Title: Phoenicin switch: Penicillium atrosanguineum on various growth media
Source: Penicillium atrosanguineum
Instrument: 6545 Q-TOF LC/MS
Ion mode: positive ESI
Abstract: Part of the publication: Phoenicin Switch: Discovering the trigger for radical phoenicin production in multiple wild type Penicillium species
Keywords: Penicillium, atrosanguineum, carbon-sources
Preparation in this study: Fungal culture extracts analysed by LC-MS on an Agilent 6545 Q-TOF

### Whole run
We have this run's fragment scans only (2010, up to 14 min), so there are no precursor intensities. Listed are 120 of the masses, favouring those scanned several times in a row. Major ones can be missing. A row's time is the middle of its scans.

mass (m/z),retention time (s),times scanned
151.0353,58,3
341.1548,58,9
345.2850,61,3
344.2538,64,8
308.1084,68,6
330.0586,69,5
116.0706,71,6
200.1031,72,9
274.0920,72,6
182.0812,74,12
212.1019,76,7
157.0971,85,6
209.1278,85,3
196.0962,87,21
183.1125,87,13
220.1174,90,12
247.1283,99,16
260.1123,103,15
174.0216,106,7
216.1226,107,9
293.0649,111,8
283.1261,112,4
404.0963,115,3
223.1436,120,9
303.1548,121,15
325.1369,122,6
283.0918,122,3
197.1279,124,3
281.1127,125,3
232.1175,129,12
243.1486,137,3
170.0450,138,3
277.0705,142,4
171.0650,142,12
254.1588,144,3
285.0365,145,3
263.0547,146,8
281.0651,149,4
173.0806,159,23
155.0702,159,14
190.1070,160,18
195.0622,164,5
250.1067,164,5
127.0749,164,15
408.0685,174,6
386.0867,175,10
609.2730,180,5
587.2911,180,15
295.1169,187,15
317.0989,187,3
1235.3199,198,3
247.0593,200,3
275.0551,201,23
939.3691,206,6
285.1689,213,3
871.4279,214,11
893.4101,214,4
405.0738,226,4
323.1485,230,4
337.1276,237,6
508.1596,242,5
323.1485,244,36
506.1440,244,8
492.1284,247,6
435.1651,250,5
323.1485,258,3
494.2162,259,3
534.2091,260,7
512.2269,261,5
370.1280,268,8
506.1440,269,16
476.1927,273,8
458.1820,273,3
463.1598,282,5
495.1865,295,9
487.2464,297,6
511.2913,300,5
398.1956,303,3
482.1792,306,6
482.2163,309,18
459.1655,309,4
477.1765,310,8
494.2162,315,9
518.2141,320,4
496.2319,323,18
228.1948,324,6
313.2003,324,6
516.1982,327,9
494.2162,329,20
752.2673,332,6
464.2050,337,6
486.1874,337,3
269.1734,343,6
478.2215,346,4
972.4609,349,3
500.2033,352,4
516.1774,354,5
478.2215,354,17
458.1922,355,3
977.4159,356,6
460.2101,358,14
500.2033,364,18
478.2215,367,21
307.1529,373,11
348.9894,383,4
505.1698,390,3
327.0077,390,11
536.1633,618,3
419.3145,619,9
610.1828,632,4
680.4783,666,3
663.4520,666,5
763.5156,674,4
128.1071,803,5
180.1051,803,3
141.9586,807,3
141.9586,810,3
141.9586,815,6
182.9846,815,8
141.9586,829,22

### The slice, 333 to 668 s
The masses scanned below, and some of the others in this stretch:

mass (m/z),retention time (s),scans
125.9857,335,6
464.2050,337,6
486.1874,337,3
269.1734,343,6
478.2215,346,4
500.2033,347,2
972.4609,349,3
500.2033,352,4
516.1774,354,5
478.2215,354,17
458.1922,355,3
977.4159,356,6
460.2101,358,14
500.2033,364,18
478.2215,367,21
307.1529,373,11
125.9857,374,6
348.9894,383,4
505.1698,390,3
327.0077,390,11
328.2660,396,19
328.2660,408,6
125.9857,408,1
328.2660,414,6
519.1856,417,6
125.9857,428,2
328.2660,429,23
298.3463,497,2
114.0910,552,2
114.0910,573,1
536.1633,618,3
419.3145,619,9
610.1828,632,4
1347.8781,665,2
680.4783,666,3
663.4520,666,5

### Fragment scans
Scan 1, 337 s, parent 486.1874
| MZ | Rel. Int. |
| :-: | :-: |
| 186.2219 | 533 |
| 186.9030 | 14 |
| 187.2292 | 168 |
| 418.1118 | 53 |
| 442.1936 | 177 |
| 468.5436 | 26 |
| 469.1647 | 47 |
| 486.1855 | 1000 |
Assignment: Best ion formula, uncertain: C27H29NNaO6+. Another ion of the same compound would help confirm this.

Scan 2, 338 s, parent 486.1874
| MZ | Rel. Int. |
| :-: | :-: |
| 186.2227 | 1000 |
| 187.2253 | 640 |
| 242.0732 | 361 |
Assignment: Composition C27H29NNaO6+; not identified further. Another ion of the same compound would help confirm this.

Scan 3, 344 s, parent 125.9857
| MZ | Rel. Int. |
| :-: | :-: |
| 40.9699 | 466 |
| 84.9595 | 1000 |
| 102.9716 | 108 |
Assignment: Likely inorganic or metal-containing ion. This scan alone may not settle the call. Confidence 0.56.

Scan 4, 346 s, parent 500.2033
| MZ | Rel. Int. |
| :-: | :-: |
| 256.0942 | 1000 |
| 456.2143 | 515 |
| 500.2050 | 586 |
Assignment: Best ion formula, uncertain: C28H31NNaO6+. Another ion of the same compound would help confirm this. Confidence 0.71.
Annotated peaks: 256.0942: C13H15NNaO3+; 456.2143: C27H31NNaO4+ loss of CO2; 500.2050: C28H31NNaO6+ precursor

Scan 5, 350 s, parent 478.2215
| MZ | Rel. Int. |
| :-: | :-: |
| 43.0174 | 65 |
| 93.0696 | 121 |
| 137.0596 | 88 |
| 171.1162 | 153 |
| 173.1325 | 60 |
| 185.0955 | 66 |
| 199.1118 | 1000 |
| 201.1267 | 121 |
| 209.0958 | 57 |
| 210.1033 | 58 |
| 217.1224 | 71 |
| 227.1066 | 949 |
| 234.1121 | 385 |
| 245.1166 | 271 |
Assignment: Best ion formula, uncertain: C28H32NO6+. Confidence 0.72.
Annotated peaks: 43.0174: C2H3O+; 93.0696: C7H9+; 137.0596: C8H9O2+; 171.1162: C13H15+; 173.1325: C13H17+; 185.0955: C13H13O+; 199.1118: C14H15O+; 201.1267: C14H17O+; 209.0958: C15H13O+; 217.1224: C14H17O2+; 227.1066: C15H15O2+; 234.1121: C13H16NO3+; 245.1166: C15H17O3+

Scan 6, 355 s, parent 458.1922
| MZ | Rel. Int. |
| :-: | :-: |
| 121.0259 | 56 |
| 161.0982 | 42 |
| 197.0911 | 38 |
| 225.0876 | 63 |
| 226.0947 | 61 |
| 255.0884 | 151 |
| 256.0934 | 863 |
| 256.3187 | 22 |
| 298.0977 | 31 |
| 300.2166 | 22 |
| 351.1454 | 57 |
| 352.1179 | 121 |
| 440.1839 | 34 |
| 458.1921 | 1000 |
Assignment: Best ion formula, uncertain: C26H29NNaO5+. Another ion of the same compound would help confirm this. Confidence 0.88.
Annotated peaks: 121.0259: C5H6NaO2+; 225.0876: C13H14NaO2+; 255.0884: C15H13NO3+•; 256.0934: C13H15NNaO3+; 352.1179: C20H18NO5+; 458.1921: C26H29NNaO5+ precursor

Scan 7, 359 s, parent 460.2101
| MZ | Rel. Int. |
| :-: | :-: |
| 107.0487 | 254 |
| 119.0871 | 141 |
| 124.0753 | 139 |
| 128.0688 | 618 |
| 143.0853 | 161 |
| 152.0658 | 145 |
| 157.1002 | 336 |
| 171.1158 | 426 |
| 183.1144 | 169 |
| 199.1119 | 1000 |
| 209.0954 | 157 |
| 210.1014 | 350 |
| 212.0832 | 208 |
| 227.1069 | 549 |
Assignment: Best ion formula, uncertain: C28H30NO5+. Another ion of the same compound would help confirm this. Confidence 0.69.
Annotated peaks: 107.0487: C7H7O+; 124.0753: C7H10NO+; 143.0853: C11H11+; 157.1002: C12H13+; 171.1158: C13H15+; 199.1119: C14H15O+; 209.0954: C15H13O+; 212.0832: C14H12O2+•; 227.1069: C15H15O2+

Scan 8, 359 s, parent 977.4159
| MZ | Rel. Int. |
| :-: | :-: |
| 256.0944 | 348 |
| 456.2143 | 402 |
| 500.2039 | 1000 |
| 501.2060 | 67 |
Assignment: Best ion formula, uncertain: C56H62N2NaO12+. Confidence 0.64.
Annotated peaks: 256.0944: C13H15NNaO3+

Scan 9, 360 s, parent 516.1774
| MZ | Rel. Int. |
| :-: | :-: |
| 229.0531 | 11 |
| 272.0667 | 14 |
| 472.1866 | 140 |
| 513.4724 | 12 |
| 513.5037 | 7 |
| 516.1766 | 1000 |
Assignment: Best ion formula, uncertain: C28H31KNO6+. Another ion of the same compound would help confirm this. Confidence 0.70.
Annotated peaks: 272.0667: C13H15KNO3+; 472.1866: C27H31KNO4+ loss of CO2; 516.1766: C28H31KNO6+ precursor

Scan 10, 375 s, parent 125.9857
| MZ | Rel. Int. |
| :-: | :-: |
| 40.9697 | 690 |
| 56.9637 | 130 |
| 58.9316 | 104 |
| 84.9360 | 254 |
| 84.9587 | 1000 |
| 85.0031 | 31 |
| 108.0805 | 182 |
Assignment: Likely inorganic or metal-containing ion. Confidence 0.80.

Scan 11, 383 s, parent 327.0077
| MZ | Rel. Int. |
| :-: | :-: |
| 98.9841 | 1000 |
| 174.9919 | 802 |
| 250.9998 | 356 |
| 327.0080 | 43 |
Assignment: Best ion formula, uncertain: C9H19Cl3O4P+. Confidence 0.80.
Candidates for C9H18Cl3O4P [M+H]+, with the chance of each: 39% Tris(2-chloropropyl) phosphate, CC(Cl)COP(=O)(OCC(C)Cl)OCC(C)Cl; 17% Tris(1-chloro-2-propyl)phosphate, CC(CCl)OP(=O)(OC(C)CCl)OC(C)CCl; 6% bis(1-chloropropan-2-yl) 2-chloropropyl phosphate, CC(Cl)COP(=O)(OC(C)CCl)OC(C)CCl; 4% 1-chloropropan-2-yl bis(2-chloropropyl) phosphate, CC(Cl)COP(=O)(OCC(C)Cl)OC(C)CCl; 4% Tris(3-chloropropyl) phosphate, O=P(OCCCCl)(OCCCCl)OCCCCl; 30% none of these

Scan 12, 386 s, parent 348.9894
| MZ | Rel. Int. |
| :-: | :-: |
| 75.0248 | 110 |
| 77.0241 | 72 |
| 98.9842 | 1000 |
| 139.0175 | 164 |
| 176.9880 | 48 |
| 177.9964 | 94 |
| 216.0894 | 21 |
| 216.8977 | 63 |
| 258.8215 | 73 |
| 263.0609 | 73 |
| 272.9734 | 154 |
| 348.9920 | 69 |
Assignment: Best ion formula, uncertain: C9H18Cl3NaO4P+.

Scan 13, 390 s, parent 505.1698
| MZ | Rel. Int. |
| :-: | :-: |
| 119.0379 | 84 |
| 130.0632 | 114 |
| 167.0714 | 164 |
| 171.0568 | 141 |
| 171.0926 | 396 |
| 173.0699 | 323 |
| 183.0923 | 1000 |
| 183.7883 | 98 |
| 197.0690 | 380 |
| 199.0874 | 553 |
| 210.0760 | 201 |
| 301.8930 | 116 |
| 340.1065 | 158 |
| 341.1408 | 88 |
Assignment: C26H25N4O7+; most likely C26H24N4O7 as [M+H]+. No structure assigned. Confidence 0.86.
Candidates for C26H24N4O7 [M+H]+, with the chance of each: 18% Tryptoquialanine B, CC(=O)OC(C)c1nc2ccccc2c(=O)n1C1CC2(OC1=O)c1ccccc1N1C(=O)C(C)N(O)C12; 8% CC(=O)ON1C(C)C(=O)N2c3ccccc3C3(CC(n4c(C(C)O)nc5ccccc5c4=O)C(=O)O3)C21 (in silico); 74% none of these
Annotated peaks: 173.0699: C10H9N2O+; 183.0923: C12H11N2+; 197.0690: C9H11NO4+•; 199.0874: C12H11N2O+; 210.0760: C10H12NO4+; 340.1065: C21H14N3O2+

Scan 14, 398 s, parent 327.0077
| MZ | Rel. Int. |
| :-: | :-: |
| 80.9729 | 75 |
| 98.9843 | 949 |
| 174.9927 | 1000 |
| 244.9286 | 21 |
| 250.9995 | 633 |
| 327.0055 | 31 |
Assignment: Best ion formula, uncertain: C9H19Cl3O4P+.

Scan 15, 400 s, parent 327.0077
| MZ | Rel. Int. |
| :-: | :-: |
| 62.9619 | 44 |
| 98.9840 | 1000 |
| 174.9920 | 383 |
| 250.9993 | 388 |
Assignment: Best ion formula, uncertain: C9H19Cl3O4P+. Confidence 0.80.
Candidates for C9H18Cl3O4P [M+H]+, with the chance of each: 39% Tris(2-chloropropyl) phosphate, CC(Cl)COP(=O)(OCC(C)Cl)OCC(C)Cl; 17% Tris(1-chloro-2-propyl)phosphate, CC(CCl)OP(=O)(OC(C)CCl)OC(C)CCl; 6% bis(1-chloropropan-2-yl) 2-chloropropyl phosphate, CC(Cl)COP(=O)(OC(C)CCl)OC(C)CCl; 4% 1-chloropropan-2-yl bis(2-chloropropyl) phosphate, CC(Cl)COP(=O)(OCC(C)Cl)OC(C)CCl; 4% Tris(3-chloropropyl) phosphate, O=P(OCCCCl)(OCCCCl)OCCCCl; 30% none of these

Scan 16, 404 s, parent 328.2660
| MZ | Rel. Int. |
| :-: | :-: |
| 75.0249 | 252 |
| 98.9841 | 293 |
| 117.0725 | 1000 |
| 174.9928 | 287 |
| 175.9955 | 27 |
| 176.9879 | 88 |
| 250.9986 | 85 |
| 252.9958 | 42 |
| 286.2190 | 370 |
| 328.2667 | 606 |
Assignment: Formula candidates: C19H38NOS+ 0.12. Mass differences fit C3H6 to 286.2190.

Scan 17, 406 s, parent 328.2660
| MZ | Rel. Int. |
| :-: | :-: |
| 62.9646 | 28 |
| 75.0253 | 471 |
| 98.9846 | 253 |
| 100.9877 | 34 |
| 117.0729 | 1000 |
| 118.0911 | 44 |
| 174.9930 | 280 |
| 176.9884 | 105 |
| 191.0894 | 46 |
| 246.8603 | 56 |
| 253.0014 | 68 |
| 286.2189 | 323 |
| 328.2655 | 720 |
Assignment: Formula candidates: C19H38NOS+ 0.21. Mass differences fit C3H6 to 286.2189.

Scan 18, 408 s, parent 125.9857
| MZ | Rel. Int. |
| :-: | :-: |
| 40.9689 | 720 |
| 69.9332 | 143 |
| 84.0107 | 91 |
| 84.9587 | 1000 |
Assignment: Likely inorganic or metal-containing ion. This scan alone may not settle the call. Confidence 0.60.

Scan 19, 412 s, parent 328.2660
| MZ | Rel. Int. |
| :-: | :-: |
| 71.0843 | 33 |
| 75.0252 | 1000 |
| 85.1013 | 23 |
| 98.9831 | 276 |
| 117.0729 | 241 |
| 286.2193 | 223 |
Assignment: Formula candidates: C19H38NOS+ 0.24. Mass differences fit C3H6 to 286.2193.

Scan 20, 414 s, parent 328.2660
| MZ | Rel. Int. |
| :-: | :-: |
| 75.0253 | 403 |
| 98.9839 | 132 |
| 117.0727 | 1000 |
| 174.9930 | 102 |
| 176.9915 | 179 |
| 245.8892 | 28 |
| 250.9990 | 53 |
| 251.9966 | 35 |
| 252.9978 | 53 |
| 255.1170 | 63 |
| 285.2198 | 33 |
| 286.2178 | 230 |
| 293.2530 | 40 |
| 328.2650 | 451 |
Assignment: Formula candidates: C19H38NOS+ 0.19.

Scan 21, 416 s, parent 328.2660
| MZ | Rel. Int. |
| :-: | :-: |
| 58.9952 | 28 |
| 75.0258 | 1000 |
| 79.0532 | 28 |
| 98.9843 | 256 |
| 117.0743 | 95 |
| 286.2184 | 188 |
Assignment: Formula candidates: C19H38NOS+ 0.19. Mass differences fit C3H6 to 286.2184.

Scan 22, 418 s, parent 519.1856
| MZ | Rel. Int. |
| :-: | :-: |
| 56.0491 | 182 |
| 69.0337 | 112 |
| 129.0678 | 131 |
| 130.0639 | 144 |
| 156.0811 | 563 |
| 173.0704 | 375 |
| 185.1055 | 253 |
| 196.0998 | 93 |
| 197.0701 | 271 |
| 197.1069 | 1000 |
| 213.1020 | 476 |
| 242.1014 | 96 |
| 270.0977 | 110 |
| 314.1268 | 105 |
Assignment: Probably not a sample metabolite as such: calcium adduct ion, CaC17H39N2O11S+. Confidence 0.55.

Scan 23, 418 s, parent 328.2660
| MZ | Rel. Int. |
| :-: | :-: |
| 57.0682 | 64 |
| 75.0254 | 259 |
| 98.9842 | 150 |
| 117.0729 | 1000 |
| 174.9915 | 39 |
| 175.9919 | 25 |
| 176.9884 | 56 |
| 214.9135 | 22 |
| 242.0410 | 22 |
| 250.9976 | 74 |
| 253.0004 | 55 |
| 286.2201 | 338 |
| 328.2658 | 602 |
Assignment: Formula candidates: C19H38NOS+ 0.22. Mass differences fit C3H6 to 286.2201.

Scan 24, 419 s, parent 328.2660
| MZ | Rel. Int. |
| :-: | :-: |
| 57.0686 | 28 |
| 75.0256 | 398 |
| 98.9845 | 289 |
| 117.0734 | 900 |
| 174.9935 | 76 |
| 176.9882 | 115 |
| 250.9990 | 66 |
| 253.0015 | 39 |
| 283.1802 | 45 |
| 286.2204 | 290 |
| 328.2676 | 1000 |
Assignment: Formula candidates: C19H38NOS+ 0.22. Mass differences fit C3H6 to 286.2204.

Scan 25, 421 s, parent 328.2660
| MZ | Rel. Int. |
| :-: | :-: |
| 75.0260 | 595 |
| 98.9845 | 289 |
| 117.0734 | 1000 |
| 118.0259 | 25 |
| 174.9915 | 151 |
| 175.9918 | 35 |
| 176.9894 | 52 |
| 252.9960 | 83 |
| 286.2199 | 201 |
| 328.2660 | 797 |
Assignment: Formula candidates: C19H38NOS+ 0.17. Mass differences fit C3H6 to 286.2199.

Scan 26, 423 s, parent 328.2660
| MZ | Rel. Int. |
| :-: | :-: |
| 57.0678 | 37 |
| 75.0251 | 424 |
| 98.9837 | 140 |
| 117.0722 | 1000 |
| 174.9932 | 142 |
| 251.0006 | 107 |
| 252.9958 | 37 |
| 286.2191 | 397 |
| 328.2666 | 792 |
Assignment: Formula candidates: C19H38NOS+ 0.22. Mass differences fit C3H6 to 286.2191.

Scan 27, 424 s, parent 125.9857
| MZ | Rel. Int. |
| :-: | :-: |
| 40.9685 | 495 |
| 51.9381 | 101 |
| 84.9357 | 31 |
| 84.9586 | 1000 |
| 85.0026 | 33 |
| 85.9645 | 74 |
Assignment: Likely inorganic or metal-containing ion. Confidence 0.80.

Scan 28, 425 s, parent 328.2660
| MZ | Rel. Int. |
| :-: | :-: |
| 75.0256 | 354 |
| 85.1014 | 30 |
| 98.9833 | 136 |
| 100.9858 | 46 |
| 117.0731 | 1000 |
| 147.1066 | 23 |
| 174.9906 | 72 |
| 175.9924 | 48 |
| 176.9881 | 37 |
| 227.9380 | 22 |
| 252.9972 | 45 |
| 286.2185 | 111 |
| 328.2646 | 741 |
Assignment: Formula candidates: C19H38NOS+ 0.27. Mass differences fit C3H6 to 286.2185.

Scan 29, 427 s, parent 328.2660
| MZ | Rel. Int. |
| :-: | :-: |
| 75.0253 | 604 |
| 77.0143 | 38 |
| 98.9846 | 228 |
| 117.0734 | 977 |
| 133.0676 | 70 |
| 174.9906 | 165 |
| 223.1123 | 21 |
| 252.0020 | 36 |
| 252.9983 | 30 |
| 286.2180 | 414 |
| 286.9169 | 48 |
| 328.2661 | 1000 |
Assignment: Formula candidates: C19H38NOS+ 0.29. Mass differences fit C3H6 to 286.2180.

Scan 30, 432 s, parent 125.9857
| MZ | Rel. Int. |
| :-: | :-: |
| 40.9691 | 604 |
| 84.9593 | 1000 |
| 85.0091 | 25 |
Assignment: Likely inorganic or metal-containing ion. This scan alone may not settle the call. Confidence 0.52.

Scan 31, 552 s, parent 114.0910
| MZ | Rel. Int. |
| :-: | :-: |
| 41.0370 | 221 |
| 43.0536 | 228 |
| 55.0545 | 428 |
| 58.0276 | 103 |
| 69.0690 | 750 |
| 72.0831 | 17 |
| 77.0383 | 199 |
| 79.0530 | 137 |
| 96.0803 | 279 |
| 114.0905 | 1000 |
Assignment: C6H12NO+; most likely C6H11NO as [M+H]+. No structure assigned. Confidence 0.70.
Candidates for C6H11NO [M+H]+, with the chance of each: 31% Caprolactam, OC1=NCCCCC1; 9% cyclopentanecarboxamide, NC(=O)C1CCCC1; 60% none of these
Annotated peaks: 43.0536: C3H7+ loss of C3H5NO; 55.0545: C4H7+ loss of C2H5NO; 58.0276: C2H4NO+ loss of C4H8; 69.0690: C5H9+ loss of CH3NO; 96.0803: C6H10N+ loss of H2O; 114.0905: C6H12NO+ precursor

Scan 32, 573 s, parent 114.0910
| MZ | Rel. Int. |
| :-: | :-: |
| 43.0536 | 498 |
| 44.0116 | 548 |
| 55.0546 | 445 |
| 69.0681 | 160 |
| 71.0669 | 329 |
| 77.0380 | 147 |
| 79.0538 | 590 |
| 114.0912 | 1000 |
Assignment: Composition C6H12NO+; not identified further. Confidence 1.00. Likely class: Lactams.
Annotated peaks: 43.0536: C3H7+ loss of C3H5NO; 55.0546: C4H7+ loss of C2H5NO; 79.0538: C6H7+ loss of H2O + NH3; 114.0912: C6H12NO+ precursor

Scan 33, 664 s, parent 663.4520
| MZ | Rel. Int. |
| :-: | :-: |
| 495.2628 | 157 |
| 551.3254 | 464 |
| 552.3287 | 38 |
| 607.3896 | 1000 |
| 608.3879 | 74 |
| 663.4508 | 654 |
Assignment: [M+H]+ of C42H63O4P. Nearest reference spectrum Tris(2,4-di-tert-butylphenyl)phosphate, CC(C)(C)c1ccc(OP(=O)(Oc2ccc(C(C)(C)C)cc2C(C)(C)C)Oc2ccc(C(C)(C)C)cc2C(C)(C)C)c(C(C)(C)C)c1; the fit is partial, so an isomer is as likely.
Annotated peaks: 495.2628: C30H40O4P+; 551.3254: C34H48O4P+; 607.3896: C38H56O4P+ loss of C4H8; 663.4508: C42H64O4P+ precursor

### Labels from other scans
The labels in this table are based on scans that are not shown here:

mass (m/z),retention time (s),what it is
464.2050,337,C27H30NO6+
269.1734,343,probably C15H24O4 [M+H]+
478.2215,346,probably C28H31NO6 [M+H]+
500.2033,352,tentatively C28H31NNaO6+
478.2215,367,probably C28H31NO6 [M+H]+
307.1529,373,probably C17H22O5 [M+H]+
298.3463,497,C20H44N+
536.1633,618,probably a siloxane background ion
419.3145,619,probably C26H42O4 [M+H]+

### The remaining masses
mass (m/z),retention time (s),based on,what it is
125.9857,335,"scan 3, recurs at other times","probably an inorganic or metal-containing ion (perhaps background, or a peak's tail)"
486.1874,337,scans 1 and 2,tentatively C27H29NNaO6+
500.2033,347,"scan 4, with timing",probably [M+Na]+ of the molecule that gives 478.2215 (C28H31NO6)
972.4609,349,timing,probably [2M+NH4]+ of the molecule that gives 478.2215 (C28H31NO6)
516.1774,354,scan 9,tentatively C28H31KNO6+
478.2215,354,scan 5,tentatively C28H32NO6+
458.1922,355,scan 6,tentatively C26H29NNaO5+
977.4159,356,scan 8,tentatively C56H62N2NaO12+
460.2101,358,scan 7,tentatively C28H30NO5+
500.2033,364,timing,probably [M+Na]+ of the molecule that gives 478.2215 (C28H31NO6)
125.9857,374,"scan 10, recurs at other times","probably an inorganic or metal-containing ion (perhaps background, or a peak's tail)"
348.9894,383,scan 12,tentatively C9H18Cl3NaO4P+
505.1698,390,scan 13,probably C26H24N4O7 [M+H]+
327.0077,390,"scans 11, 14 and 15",tentatively C9H19Cl3O4P+
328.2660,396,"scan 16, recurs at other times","not assigned (perhaps background, or a peak's tail)"
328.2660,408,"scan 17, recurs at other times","not assigned (perhaps background, or a peak's tail)"
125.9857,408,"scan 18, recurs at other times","probably an inorganic or metal-containing ion (perhaps background, or a peak's tail)"
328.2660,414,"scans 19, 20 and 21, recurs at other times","not assigned (perhaps background, or a peak's tail)"
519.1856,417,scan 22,probably a calcium adduct ion
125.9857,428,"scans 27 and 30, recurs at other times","probably an inorganic or metal-containing ion (perhaps background, or a peak's tail)"
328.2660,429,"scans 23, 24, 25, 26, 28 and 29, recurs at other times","not assigned (perhaps background, or a peak's tail)"
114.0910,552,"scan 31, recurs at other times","probably C6H11NO [M+H]+ (perhaps background, or a peak's tail)"
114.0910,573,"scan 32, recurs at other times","C6H12NO+ (perhaps background, or a peak's tail)"
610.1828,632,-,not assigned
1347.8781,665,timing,"probably [2M+Na]+ of the molecule that gives 663.4520 (tentatively Tris(2,4-di-tert-butylphenyl)phosphate or an isomer), usually a lab contaminant"
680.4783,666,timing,"probably [M+NH4]+ of the molecule that gives 663.4520 (tentatively Tris(2,4-di-tert-butylphenyl)phosphate or an isomer), usually a lab contaminant"
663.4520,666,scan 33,"tentatively Tris(2,4-di-tert-butylphenyl)phosphate or an isomer, C42H63O4P [M+H]+, usually a lab contaminant"

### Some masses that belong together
- At 346 s, 3 masses probably come from one molecule, C28H31NO6: 478.2215 [M+H]+, 500.2033 [M+Na]+ and 972.4609 [2M+NH4]+.
- At 367 s, 2 masses probably come from one molecule, C28H31NO6: 478.2215 [M+H]+ and 500.2033 [M+Na]+.
- At 666 s, 3 masses probably come from one molecule, tentatively Tris(2,4-di-tert-butylphenyl)phosphate or an isomer (C42H63O4P), usually a lab contaminant: 663.4520 [M+H]+, 680.4783 [M+NH4]+ and 1347.8781 [2M+Na]+.